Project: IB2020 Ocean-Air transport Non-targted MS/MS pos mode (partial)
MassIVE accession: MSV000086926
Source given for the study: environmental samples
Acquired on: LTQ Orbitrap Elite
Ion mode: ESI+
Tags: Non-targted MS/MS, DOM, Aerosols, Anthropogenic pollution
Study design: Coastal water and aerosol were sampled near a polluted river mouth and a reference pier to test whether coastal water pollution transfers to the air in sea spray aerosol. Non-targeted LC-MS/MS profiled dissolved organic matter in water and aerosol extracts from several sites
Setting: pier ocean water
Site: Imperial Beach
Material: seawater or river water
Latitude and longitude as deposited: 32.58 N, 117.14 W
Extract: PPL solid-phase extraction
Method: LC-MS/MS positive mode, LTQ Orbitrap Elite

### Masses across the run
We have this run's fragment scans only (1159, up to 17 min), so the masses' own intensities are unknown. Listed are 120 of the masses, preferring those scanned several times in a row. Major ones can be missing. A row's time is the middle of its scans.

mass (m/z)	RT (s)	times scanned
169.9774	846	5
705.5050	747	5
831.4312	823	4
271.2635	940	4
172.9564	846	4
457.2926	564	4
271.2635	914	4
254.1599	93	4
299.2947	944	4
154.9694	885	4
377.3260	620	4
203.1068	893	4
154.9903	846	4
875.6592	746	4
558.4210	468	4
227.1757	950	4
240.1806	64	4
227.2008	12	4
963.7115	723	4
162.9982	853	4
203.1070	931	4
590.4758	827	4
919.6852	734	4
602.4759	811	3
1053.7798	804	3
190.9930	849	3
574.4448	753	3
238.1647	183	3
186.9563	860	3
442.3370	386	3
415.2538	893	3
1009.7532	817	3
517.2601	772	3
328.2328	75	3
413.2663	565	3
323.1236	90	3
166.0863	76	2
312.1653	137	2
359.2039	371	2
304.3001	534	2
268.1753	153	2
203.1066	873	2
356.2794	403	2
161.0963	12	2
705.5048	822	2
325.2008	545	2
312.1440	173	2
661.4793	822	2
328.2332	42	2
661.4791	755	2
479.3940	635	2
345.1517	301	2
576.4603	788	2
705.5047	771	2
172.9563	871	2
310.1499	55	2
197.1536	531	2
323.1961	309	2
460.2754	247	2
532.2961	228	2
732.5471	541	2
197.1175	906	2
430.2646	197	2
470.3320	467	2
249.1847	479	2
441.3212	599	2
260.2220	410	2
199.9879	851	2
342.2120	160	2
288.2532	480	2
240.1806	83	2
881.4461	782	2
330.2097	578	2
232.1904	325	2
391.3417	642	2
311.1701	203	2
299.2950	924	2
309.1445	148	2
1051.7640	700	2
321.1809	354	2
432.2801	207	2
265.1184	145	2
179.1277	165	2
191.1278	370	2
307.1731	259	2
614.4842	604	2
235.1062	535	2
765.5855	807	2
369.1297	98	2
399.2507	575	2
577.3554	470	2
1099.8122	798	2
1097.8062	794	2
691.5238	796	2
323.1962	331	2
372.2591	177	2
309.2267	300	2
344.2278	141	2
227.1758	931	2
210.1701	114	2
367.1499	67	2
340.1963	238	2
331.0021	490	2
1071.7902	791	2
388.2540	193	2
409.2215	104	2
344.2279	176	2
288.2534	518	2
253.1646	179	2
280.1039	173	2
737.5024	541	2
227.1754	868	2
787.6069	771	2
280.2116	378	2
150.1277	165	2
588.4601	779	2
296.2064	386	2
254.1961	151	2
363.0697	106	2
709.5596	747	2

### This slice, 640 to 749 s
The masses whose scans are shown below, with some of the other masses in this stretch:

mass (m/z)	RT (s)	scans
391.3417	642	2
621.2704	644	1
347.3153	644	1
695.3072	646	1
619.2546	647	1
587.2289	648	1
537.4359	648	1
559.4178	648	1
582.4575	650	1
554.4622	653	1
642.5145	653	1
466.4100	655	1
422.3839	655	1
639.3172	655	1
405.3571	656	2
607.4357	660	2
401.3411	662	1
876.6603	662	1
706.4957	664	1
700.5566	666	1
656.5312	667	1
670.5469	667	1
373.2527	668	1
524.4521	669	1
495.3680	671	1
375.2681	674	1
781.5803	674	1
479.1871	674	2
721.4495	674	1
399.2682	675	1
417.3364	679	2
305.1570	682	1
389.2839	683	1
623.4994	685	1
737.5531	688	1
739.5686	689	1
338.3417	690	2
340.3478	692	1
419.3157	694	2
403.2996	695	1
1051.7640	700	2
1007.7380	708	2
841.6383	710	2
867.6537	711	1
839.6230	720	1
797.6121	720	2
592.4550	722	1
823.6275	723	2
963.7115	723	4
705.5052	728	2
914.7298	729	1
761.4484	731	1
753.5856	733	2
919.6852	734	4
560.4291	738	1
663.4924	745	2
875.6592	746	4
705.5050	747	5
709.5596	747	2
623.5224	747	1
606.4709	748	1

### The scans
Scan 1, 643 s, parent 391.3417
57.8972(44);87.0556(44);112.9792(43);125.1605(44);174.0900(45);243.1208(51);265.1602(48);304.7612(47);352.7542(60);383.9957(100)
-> Composition C22H47O5+; not identified further. This scan alone may not settle the call.

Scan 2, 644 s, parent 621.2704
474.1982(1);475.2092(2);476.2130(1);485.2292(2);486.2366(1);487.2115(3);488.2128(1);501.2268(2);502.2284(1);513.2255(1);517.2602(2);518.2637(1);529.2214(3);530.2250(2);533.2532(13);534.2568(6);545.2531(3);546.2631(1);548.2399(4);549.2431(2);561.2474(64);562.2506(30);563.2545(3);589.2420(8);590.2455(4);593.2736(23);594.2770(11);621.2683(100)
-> C36H37N4O6+; most likely C36H36N4O6 as [M+H]+. No structure assigned.
Peak formulas, by exact mass: 487.2115 C31H27N4O2+ | 529.2214 C33H29N4O3+ | 533.2532 C33H33N4O3+ | 545.2531 C34H33N4O3+ | 561.2474 C34H33N4O4+ | 589.2420 C35H33N4O5+ | 593.2736 C35H37N4O5+ | 621.2683 C36H37N4O6+ (precursor)

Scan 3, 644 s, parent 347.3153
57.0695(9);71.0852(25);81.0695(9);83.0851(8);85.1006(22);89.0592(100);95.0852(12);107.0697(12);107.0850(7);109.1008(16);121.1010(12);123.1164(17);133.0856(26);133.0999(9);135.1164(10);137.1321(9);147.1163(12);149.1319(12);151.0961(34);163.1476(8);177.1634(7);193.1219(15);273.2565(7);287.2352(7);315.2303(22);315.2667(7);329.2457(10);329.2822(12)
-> C20H43O4+; most likely C20H42O4 as [M+H]+. No structure assigned. This scan alone may not settle the call.
Peak formulas, by exact mass: 57.0695 C4H9+ | 71.0852 C5H11+ | 81.0695 C6H9+ | 83.0851 C6H11+ | 85.1006 C6H13+ | 95.0852 C7H11+ | 107.0697 C4H11O3+ | 107.0850 C8H11+ | 109.1008 C8H13+ | 121.1010 C9H13+ | 123.1164 C9H15+ | 133.0999 C10H13+ | 135.1164 C10H15+ | 137.1321 C10H17+ | 147.1163 C11H15+ | 149.1319 C11H17+ | 151.0961 C6H15O4+ | 163.1476 C12H19+ | 177.1634 C13H21+
Structure candidates for C20H42O4 [M+H]+, most likely first: 2-[2-(2-tetradecoxyethoxy)ethoxy]ethanol, CCCCCCCCCCCCCCOCCOCCOCCO, p=32% | not listed, p=68%

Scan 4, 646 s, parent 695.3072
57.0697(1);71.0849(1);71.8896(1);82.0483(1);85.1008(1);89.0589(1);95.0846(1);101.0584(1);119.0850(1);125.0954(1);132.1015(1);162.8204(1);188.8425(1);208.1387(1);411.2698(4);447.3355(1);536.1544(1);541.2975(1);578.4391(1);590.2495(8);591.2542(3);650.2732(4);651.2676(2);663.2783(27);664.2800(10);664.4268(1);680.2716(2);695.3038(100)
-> Tentative composition C39H43N4O8+.
Peak formulas, by exact mass: 119.0850 C9H11+ | 590.2495 C35H34N4O5+• | 651.2676 C38H39N2O8+ | 663.2783 C38H39N4O7+ | 695.3038 C39H43N4O8+ (precursor)
Structure candidates for C39H42N4O8 [M+H]+, most likely first: C=Cc1c2[nH]c(c1C)C=C1NC(=Cc3[nH]c(c(CCC(=O)O)c3C)C=c3[nH]c(c(C)c3CCC(=O)O)=C2)C2(C)C1=CC=C(C(=O)O)C2C(O)OC, p=14% | not listed, p=86%

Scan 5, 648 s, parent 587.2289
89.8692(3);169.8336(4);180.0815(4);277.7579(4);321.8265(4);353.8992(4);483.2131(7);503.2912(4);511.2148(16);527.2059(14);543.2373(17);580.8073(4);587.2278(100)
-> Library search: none. No confident formula. Neutral losses: CO2 to 543.2373, C2H4O2 to 527.2059.

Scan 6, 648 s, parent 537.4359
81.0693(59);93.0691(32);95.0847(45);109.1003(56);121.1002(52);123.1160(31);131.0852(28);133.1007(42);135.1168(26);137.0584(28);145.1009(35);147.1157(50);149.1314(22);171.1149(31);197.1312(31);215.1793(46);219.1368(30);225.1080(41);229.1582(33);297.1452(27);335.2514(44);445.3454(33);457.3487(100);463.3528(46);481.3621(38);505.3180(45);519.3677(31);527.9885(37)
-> C29H61O8+; most likely C29H60O8 as [M+H]+. No structure assigned. This scan alone may not settle the call.
Peak formulas, by exact mass: 81.0693 C6H9+ | 93.0691 C7H9+ | 95.0847 C7H11+ | 109.1003 C8H13+ | 121.1002 C9H13+ | 123.1160 C9H15+ | 131.0852 C10H11+ | 133.1007 C10H13+ | 135.1168 C10H15+ | 137.0584 C8H9O2+ | 145.1009 C11H13+ | 147.1157 C11H15+ | 149.1314 C11H17+ | 197.1312 C15H17+ | 215.1793 C16H23+ | 219.1368 C14H19O2+ | 229.1582 C16H21O+
Structure candidates for C29H60O8 [M+H]+, most likely first: CCCCCCCCOCC(C)OCC(C)OCC(C)OCC(C)OCC(C)OCC(C)OCC(C)O (in silico), p=10% | not listed, p=90%

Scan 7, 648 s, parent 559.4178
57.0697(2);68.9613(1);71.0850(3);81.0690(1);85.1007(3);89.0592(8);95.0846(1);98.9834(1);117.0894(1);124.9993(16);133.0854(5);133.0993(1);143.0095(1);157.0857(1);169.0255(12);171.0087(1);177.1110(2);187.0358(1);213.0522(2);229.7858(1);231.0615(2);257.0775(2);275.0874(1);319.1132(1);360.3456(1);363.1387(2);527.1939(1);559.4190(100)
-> Appears at about the same time as scan 6, and the two masses fit one molecule, C29H60O8, as [M+H]+ there and [M+Na]+ here. Tentatively CCCCCCCCCCCCOCCOCCOCCOCCOCCCCCOCCOCCO or a related isomer (C29H60O8, [M+Na]+). Likely class: Organooxygen compounds. This ion alone may not settle the call.
Peak formulas, by exact mass: 57.0697 C4H9+ | 71.0850 C5H11+ | 81.0690 C6H9+ | 85.1007 C6H13+ | 95.0846 C7H11+ | 157.0857 C8H13O3+ | 559.4190 C29H60NaO8+ (precursor)

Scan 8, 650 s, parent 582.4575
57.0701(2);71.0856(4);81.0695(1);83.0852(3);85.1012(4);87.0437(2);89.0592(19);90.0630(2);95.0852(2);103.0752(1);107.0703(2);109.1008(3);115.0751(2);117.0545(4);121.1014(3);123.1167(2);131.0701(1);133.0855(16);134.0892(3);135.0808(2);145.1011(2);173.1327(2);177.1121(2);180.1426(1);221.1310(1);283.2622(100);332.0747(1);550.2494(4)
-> C30H64NO9+; most likely C30H60O9 as [M+NH4]+. No structure assigned.
Peak formulas, by exact mass: 71.0856 C5H11+ | 85.1012 C6H13+ | 89.0592 C4H9O2+ | 117.0545 C5H9O3+ | 133.0855 C6H13O3+ | 283.2622 C18H35O2+
Structure candidates for C30H60O9 [M+NH4]+, most likely first: CCCCCCCCCCCCCCCC(=O)OCCOCCOCCOCCOCCOCCOCCO, p=52% | not listed, p=48%

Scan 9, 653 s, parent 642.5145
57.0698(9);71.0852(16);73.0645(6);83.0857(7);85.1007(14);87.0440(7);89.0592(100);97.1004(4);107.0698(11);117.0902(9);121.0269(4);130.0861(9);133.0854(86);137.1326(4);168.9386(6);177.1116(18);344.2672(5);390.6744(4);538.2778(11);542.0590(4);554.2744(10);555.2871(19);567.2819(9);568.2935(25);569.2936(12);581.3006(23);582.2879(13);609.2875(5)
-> Tentatively CCCCCCCCCCCCCCCOCCOCCOCCOCCOCCOCCOCCOCCOCCO or a related isomer (C33H68O10, [M+NH4]+).
Peak formulas, by exact mass: 57.0698 C4H9+ | 71.0852 C5H11+ | 73.0645 C4H9O+ | 83.0857 C6H11+ | 85.1007 C6H13+ | 87.0440 C4H7O2+ | 89.0592 C4H9O2+ | 97.1004 C7H13+ | 107.0698 C4H11O3+ | 117.0902 C6H13O2+ | 133.0854 C6H13O3+ | 137.1326 C10H17+ | 177.1116 C8H17O4+

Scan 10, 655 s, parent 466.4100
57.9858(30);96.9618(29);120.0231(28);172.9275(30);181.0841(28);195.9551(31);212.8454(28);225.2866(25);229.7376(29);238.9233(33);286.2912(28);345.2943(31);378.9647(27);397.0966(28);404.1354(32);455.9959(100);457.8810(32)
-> Composition C25H56NO6+; not identified further. This scan alone may not settle the call.

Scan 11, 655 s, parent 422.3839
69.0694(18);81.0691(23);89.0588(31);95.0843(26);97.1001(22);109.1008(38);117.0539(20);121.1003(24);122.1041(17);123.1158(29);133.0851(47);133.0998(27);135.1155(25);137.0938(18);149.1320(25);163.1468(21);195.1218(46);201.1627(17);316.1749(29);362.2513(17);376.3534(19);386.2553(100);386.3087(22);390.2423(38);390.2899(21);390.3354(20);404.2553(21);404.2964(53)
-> Composition C23H52NO5+; not identified further. This scan alone may not settle the call.

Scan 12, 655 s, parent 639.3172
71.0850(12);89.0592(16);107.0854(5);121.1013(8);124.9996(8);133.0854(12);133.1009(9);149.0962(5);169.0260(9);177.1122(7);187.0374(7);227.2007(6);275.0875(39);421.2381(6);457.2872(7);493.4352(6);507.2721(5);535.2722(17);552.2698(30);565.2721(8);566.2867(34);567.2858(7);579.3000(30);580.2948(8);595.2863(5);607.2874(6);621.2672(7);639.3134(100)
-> C37H43N4O6+; most likely C37H42N4O6 as [M+H]+. No structure assigned.
Peak formulas, by exact mass: 71.0850 C5H11+ | 107.0854 C8H11+ | 121.1013 C9H13+ | 133.1009 C10H13+ | 149.0962 C10H13O+ | 187.0374 C11H7O3+ | 457.2872 C35H37+ | 552.2698 C33H36N4O4+• | 607.2874 C36H39N4O5+ | 639.3134 C37H43N4O6+ (precursor)
Structure candidates for C37H42N4O6 [M+H]+, most likely first: C=Cc1c(C)c2cc3nc(c(CC(=O)OC)c4nc(cc5[nH]c(cc1[nH]2)c(C)c5CC)C(C)=C4C(=O)OC)C(CCC(=O)OC)C3C, p=38% | C=CC1=C(C)c2cc3[nH]c(c(CC(=O)OC)c4nc(cc5[nH]c(cc1n2)c(C)c5CC)C(C)=C4C(=O)OC)C(CCC(=O)OC)C3C, p=12% | CCC1=C(C)c2cc3[nH]c(cc4nc(c5c6[nH]c(cc1n2)c(C)c6=C(O)C5(C)C(=O)OC)C(CCC(=O)OC)C4C)c(C)c3=C(C)O, p=3% | not listed, p=47%

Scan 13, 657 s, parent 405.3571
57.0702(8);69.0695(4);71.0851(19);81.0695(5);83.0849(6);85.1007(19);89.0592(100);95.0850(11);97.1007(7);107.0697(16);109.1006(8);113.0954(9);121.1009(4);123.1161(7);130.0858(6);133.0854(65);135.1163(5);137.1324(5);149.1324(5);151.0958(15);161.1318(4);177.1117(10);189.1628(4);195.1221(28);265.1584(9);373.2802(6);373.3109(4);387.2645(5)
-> Tentatively 2-[2-[2-(2-pentadecoxyethoxy)ethoxy]ethoxy]ethanol, CCCCCCCCCCCCCCCOCCOCCOCCOCCO or a related isomer (C23H48O5, [M+H]+).
Peak formulas, by exact mass: 57.0702 C4H9+ | 71.0851 C5H11+ | 81.0695 C6H9+ | 83.0849 C6H11+ | 85.1007 C6H13+ | 95.0850 C7H11+ | 97.1007 C7H13+ | 107.0697 C4H11O3+ | 109.1006 C8H13+ | 113.0954 C7H13O+ | 121.1009 C9H13+ | 123.1161 C9H15+ | 135.1163 C10H15+ | 137.1324 C10H17+ | 149.1324 C11H17+ | 151.0958 C6H15O4+ | 195.1221 C8H19O5+

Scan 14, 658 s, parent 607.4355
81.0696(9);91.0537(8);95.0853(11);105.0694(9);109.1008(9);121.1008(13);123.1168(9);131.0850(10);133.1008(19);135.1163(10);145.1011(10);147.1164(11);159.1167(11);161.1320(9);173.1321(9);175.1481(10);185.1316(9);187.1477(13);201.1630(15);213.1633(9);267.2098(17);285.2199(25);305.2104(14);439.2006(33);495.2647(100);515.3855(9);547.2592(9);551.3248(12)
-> Tentative composition C39H59O5+. This scan alone may not settle the call.
Peak formulas, by exact mass: 81.0696 C6H9+ | 91.0537 C7H7+ | 95.0853 C7H11+ | 105.0694 C8H9+ | 109.1008 C8H13+ | 121.1008 C9H13+ | 123.1168 C9H15+ | 131.0850 C10H11+ | 133.1008 C10H13+ | 135.1163 C10H15+ | 145.1011 C11H13+ | 147.1164 C11H15+ | 159.1167 C12H15+ | 161.1320 C12H17+ | 173.1321 C13H17+ | 175.1481 C13H19+ | 185.1316 C14H17+ | 187.1477 C14H19+ | 201.1630 C15H21+ | 213.1633 C16H21+ | 267.2098 C20H27+ | 285.2199 C20H29O+ | 305.2104 C19H29O3+ | 515.3855 C36H51O2+

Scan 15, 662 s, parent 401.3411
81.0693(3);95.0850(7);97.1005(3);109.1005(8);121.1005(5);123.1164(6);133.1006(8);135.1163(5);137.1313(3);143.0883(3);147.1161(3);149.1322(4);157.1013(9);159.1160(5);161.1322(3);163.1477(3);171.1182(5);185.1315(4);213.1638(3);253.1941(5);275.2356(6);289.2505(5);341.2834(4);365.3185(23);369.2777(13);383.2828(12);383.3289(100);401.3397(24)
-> Composition C27H45O2+; not identified further.
Peak formulas, by exact mass: 95.0850 C7H11+ | 109.1005 C8H13+ | 121.1005 C9H13+ | 123.1164 C9H15+ | 133.1006 C10H13+ | 135.1163 C10H15+ | 149.1322 C11H17+ | 157.1013 C12H13+ | 159.1160 C12H15+ | 275.2356 C19H31O+ | 289.2505 C20H33O+ | 341.2834 C24H37O+ | 365.3185 C27H41+ | 383.3289 C27H43O+ | 401.3397 C27H45O2+ (precursor)

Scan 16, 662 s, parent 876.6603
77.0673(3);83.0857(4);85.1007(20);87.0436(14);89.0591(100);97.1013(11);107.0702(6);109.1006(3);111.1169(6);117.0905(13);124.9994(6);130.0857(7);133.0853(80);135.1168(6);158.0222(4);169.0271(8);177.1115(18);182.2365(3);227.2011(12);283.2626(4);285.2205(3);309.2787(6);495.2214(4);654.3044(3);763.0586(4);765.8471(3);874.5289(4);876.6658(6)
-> Tentatively CCCCCCCCCCCCCCCCOCCOCCOCCOCCOCCOCCOCCOCCOCCOCCOCCOCCOCCOCCO or a related isomer (C44H90O15, [M+NH4]+).
Peak formulas, by exact mass: 85.1007 C6H13+ | 87.0436 C4H7O2+ | 89.0591 C4H9O2+ | 97.1013 C7H13+ | 107.0702 C4H11O3+ | 111.1169 C8H15+ | 117.0905 C6H13O2+ | 133.0853 C6H13O3+ | 135.1168 C10H15+ | 177.1115 C8H17O4+ | 876.6658 C44H94NO15+ (precursor)
Structure candidates for C44H90O15 [M+NH4]+, most likely first: CCCCCCCCCCCCCCCCOCCOCCOCCOCCOCCOCCOCCOCCOCCOCCOCCOCCOCCOCCO, p=43% | not listed, p=57%

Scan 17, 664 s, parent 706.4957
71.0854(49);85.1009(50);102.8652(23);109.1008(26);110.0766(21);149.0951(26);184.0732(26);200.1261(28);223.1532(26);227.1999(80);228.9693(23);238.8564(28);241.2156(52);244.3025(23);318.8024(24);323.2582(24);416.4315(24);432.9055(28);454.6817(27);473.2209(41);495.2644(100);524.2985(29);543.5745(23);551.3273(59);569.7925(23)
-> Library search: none. No confident formula. Fragments with one fitting formula: 149.0951 C10H13O+, 109.1008 C8H13+, 85.1009 C6H13+, 71.0854 C5H11+.

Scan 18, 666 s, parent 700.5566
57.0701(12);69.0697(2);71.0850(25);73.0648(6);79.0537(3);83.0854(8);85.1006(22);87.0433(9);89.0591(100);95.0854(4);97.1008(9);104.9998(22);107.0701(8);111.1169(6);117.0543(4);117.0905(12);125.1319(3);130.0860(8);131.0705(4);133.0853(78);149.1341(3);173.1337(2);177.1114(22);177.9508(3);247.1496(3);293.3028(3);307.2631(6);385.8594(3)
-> Tentatively CCCCCCCCCCCCCCCCOCCOCCOCCOCCOCCOCCOCCOCCOCCOCCO or a related isomer (C36H74O11, [M+NH4]+). Likely class: Organooxygen compounds.
Peak formulas, by exact mass: 57.0701 C4H9+ | 71.0850 C5H11+ | 73.0648 C4H9O+ | 83.0854 C6H11+ | 85.1006 C6H13+ | 87.0433 C4H7O2+ | 89.0591 C4H9O2+ | 95.0854 C7H11+ | 97.1008 C7H13+ | 107.0701 C4H11O3+ | 111.1169 C8H15+ | 117.0905 C6H13O2+ | 131.0705 C6H11O3+ | 133.0853 C6H13O3+ | 177.1114 C8H17O4+
Structure candidates for C36H74O11 [M+NH4]+, most likely first: CCCCCCCCCCCCCCCCOCCOCCOCCOCCOCCOCCOCCOCCOCCOCCO, p=40% | not listed, p=60%

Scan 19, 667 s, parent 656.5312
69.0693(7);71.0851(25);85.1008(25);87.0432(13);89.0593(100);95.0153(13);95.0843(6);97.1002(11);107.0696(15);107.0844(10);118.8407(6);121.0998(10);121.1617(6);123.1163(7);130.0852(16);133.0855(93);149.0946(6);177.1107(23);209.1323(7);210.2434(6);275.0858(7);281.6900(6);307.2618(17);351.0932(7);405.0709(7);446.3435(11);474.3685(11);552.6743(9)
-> Tentatively CCCCCCCCCCCCCCCCOCCOCCOCCOCCOCCOCCOCCOCCOCCO or a related isomer (C34H70O10, [M+NH4]+).
Peak formulas, by exact mass: 69.0693 C5H9+ | 71.0851 C5H11+ | 85.1008 C6H13+ | 87.0432 C4H7O2+ | 95.0843 C7H11+ | 97.1002 C7H13+ | 107.0696 C4H11O3+ | 107.0844 C8H11+ | 121.0998 C9H13+ | 123.1163 C9H15+ | 149.0946 C10H13O+ | 209.1323 C16H17+ | 307.2618 C20H35O2+
Structure candidates for C34H70O10 [M+NH4]+, most likely first: CCCCCCCCCCCCCCCCOCCOCCOCCOCCOCCOCCOCCOCCOCCO, p=38% | not listed, p=62%

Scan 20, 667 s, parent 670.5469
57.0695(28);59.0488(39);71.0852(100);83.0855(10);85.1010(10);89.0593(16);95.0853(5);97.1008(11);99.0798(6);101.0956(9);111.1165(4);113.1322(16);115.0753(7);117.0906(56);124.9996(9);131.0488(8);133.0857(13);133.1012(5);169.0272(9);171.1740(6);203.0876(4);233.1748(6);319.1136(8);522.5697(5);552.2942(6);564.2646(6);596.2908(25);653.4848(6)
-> C35H76NO10+; most likely C35H72O10 as [M+NH4]+. No structure assigned.
Peak formulas, by exact mass: 57.0695 C4H9+ | 59.0488 C3H7O+ | 71.0852 C5H11+ | 83.0855 C6H11+ | 85.1010 C6H13+ | 95.0853 C7H11+ | 97.1008 C7H13+ | 99.0798 C6H11O+ | 101.0956 C6H13O+ | 111.1165 C8H15+ | 113.1322 C8H17+ | 115.0753 C6H11O2+ | 117.0906 C6H13O2+ | 131.0488 C9H7O+ | 133.1012 C10H13+ | 171.1740 C11H23O+ | 233.1748 C12H25O4+
Structure candidates for C35H72O10 [M+NH4]+, most likely first: CCCCCCCCOCC(C)OCC(C)OCC(C)OCC(C)OCC(C)OCC(C)OCC(C)OCC(C)OCC(C)O (in silico), p=11% | not listed, p=89%

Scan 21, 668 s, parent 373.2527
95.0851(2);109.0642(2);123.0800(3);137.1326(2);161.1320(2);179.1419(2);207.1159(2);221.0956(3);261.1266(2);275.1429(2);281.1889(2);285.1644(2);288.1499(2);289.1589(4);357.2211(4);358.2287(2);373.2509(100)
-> Composition C27H33O+; not identified further. This scan alone may not settle the call.
Peak formulas, by exact mass: 95.0851 C7H11+ | 109.0642 C7H9O+ | 123.0800 C8H11O+ | 137.1326 C10H17+ | 161.1320 C12H17+ | 179.1419 C12H19O+ | 207.1159 C16H15+ | 221.0956 C16H13O+ | 261.1266 C19H17O+ | 275.1429 C20H19O+ | 281.1889 C20H25O+ | 288.1499 C21H20O+• | 358.2287 C26H30O+• | 373.2509 C27H33O+ (precursor)

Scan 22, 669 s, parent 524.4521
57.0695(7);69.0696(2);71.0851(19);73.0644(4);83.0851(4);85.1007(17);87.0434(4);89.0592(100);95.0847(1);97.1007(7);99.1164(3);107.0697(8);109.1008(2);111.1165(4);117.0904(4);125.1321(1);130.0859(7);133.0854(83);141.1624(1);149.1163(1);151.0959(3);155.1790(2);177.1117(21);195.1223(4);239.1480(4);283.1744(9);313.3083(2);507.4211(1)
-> Tentatively CCCCCCCCCCCCCCCCOCCOCCOCCOCCOCCOCCO or a related isomer (C28H58O7, [M+NH4]+).
Peak formulas, by exact mass: 57.0695 C4H9+ | 71.0851 C5H11+ | 83.0851 C6H11+ | 85.1007 C6H13+ | 87.0434 C4H7O2+ | 97.1007 C7H13+ | 107.0697 C4H11O3+ | 283.1744 C12H27O7+

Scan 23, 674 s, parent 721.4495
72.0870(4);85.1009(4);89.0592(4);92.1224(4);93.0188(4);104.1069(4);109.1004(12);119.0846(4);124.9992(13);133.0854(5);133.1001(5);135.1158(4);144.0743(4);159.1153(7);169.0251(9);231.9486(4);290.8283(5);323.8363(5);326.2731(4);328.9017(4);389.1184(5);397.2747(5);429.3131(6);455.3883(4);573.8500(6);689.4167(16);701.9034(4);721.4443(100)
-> Tentative composition C38H66NaO11+. This scan alone may not settle the call.
Peak formulas, by exact mass: 85.1009 C6H13+ | 93.0188 C2H5O4+ | 109.1004 C8H13+ | 119.0846 C9H11+ | 133.1001 C10H13+ | 135.1158 C10H15+ | 159.1153 C12H15+ | 169.0251 C9H6NaO2+ | 721.4443 C38H66NaO11+ (precursor)

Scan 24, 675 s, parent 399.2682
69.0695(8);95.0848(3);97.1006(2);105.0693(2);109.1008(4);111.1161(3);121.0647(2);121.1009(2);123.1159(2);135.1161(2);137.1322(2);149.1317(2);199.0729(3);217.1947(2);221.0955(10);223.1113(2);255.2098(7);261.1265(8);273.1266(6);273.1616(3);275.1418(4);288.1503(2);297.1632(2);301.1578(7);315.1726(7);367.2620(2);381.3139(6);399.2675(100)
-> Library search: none. Ranked ion formulas (unconfirmed): C29H35O+, score 0.84. If C29H35O+: assigned ions: 315.1726 C23H23O+, 301.1578 C22H21O+, 297.1632 C23H21+, 275.1418 C20H19O+, 273.1266 C20H17O+, 261.1265 C19H17O+, 255.2098 C19H27+, 223.1113 C16H15O+, 221.0955 C16H13O+, 217.1947 C16H25+, 149.1317 C11H17+, 137.1322 C10H17+, 135.1161 C10H15+, 123.1159 C9H15+, 121.1009 C9H13+, 121.0647 C8H9O+, 111.1161 C8H15+, 109.1008 C8H13+, 105.0693 C8H9+, 97.1006 C7H13+, 95.0848 C7H11+, 69.0695 C5H9+.

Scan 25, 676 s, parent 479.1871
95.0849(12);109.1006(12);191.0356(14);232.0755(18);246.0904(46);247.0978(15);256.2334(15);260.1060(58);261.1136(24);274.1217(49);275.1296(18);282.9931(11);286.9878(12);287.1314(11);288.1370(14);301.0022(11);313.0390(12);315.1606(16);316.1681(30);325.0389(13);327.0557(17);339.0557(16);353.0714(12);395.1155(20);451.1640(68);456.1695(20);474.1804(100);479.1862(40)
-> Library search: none. No confident formula. Fragments with one fitting formula: 109.1006 C8H13+, 95.0849 C7H11+.

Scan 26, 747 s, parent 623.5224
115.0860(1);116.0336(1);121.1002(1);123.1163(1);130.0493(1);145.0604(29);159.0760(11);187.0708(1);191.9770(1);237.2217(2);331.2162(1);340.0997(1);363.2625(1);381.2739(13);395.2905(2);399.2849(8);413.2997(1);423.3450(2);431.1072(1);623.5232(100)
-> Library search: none. No confident formula. Fragments with one fitting formula: 159.0760 C6H11N2O3+, 145.0604 C5H9N2O3+.

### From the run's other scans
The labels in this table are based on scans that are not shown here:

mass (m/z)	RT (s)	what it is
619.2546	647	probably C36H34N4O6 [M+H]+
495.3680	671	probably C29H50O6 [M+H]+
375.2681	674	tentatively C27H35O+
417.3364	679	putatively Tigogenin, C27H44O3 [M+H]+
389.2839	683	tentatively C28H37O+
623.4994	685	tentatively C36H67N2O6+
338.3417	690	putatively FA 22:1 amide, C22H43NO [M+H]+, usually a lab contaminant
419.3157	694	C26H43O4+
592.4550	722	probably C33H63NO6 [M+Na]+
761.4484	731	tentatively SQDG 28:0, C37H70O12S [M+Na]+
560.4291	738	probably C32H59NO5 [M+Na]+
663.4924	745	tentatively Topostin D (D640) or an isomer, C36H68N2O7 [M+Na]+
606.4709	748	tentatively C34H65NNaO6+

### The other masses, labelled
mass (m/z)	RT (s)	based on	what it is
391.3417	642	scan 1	probably C22H47O5+
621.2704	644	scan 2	probably C36H36N4O6 [M+H]+
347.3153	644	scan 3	probably C20H42O4 [M+H]+
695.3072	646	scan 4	tentatively C39H43N4O8+
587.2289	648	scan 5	unassigned
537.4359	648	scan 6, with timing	probably [M+H]+ of the molecule that gives 559.4178 (tentatively CCCCCCCCCCCCOCCOCCOCCOCCOCCCCCOCCOCCO or an isomer), usually a lab contaminant
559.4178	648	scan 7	tentatively CCCCCCCCCCCCOCCOCCOCCOCCOCCCCCOCCOCCO or an isomer, C29H60O8 [M+Na]+, usually a lab contaminant
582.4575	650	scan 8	probably C30H60O9 [M+NH4]+
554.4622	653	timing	probably [M+NH4]+ of the molecule that gives 559.4178 (tentatively CCCCCCCCCCCCOCCOCCOCCOCCOCCCCCOCCOCCO or an isomer), usually a lab contaminant
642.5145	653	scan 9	tentatively CCCCCCCCCCCCCCCOCCOCCOCCOCCOCCOCCOCCOCCOCCO or an isomer, C33H68O10 [M+NH4]+, usually a lab contaminant
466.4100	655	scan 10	probably C25H56NO6+
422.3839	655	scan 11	probably C23H52NO5+
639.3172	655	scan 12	probably C37H42N4O6 [M+H]+
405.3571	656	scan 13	tentatively 2-[2-[2-(2-pentadecoxyethoxy)ethoxy]ethoxy]ethanol or an isomer, C23H48O5 [M+H]+, usually a lab contaminant
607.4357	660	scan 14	tentatively C39H59O5+
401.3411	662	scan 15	C27H45O2+
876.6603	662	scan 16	tentatively CCCCCCCCCCCCCCCCOCCOCCOCCOCCOCCOCCOCCOCCOCCOCCOCCOCCOCCOCCO or an isomer, C44H90O15 [M+NH4]+, usually a lab contaminant
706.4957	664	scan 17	unassigned
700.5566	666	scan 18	tentatively CCCCCCCCCCCCCCCCOCCOCCOCCOCCOCCOCCOCCOCCOCCOCCO or an isomer, C36H74O11 [M+NH4]+, usually a lab contaminant
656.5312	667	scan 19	tentatively CCCCCCCCCCCCCCCCOCCOCCOCCOCCOCCOCCOCCOCCOCCO or an isomer, C34H70O10 [M+NH4]+, usually a lab contaminant
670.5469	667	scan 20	probably C35H72O10 [M+NH4]+
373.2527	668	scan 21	probably C27H33O+
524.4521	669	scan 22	tentatively CCCCCCCCCCCCCCCCOCCOCCOCCOCCOCCOCCO or an isomer, C28H58O7 [M+NH4]+, usually a lab contaminant
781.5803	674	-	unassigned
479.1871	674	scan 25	unassigned
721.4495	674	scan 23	tentatively C38H66NaO11+
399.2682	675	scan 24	unassigned
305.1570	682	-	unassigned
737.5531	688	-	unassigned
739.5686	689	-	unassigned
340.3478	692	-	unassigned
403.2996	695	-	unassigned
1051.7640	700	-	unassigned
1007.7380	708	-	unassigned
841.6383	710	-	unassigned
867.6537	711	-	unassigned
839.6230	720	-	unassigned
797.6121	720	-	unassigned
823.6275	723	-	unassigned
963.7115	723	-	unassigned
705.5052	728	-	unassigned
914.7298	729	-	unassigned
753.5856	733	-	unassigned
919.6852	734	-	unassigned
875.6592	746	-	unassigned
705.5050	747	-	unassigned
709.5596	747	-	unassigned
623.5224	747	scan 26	unassigned

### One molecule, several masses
- At 648 s, 3 masses probably come from one molecule, tentatively CCCCCCCCCCCCOCCOCCOCCOCCOCCCCCOCCOCCO or an isomer (C29H60O8), usually a lab contaminant: 559.4178 [M+Na]+, 537.4359 [M+H]+ and 554.4622 [M+NH4]+.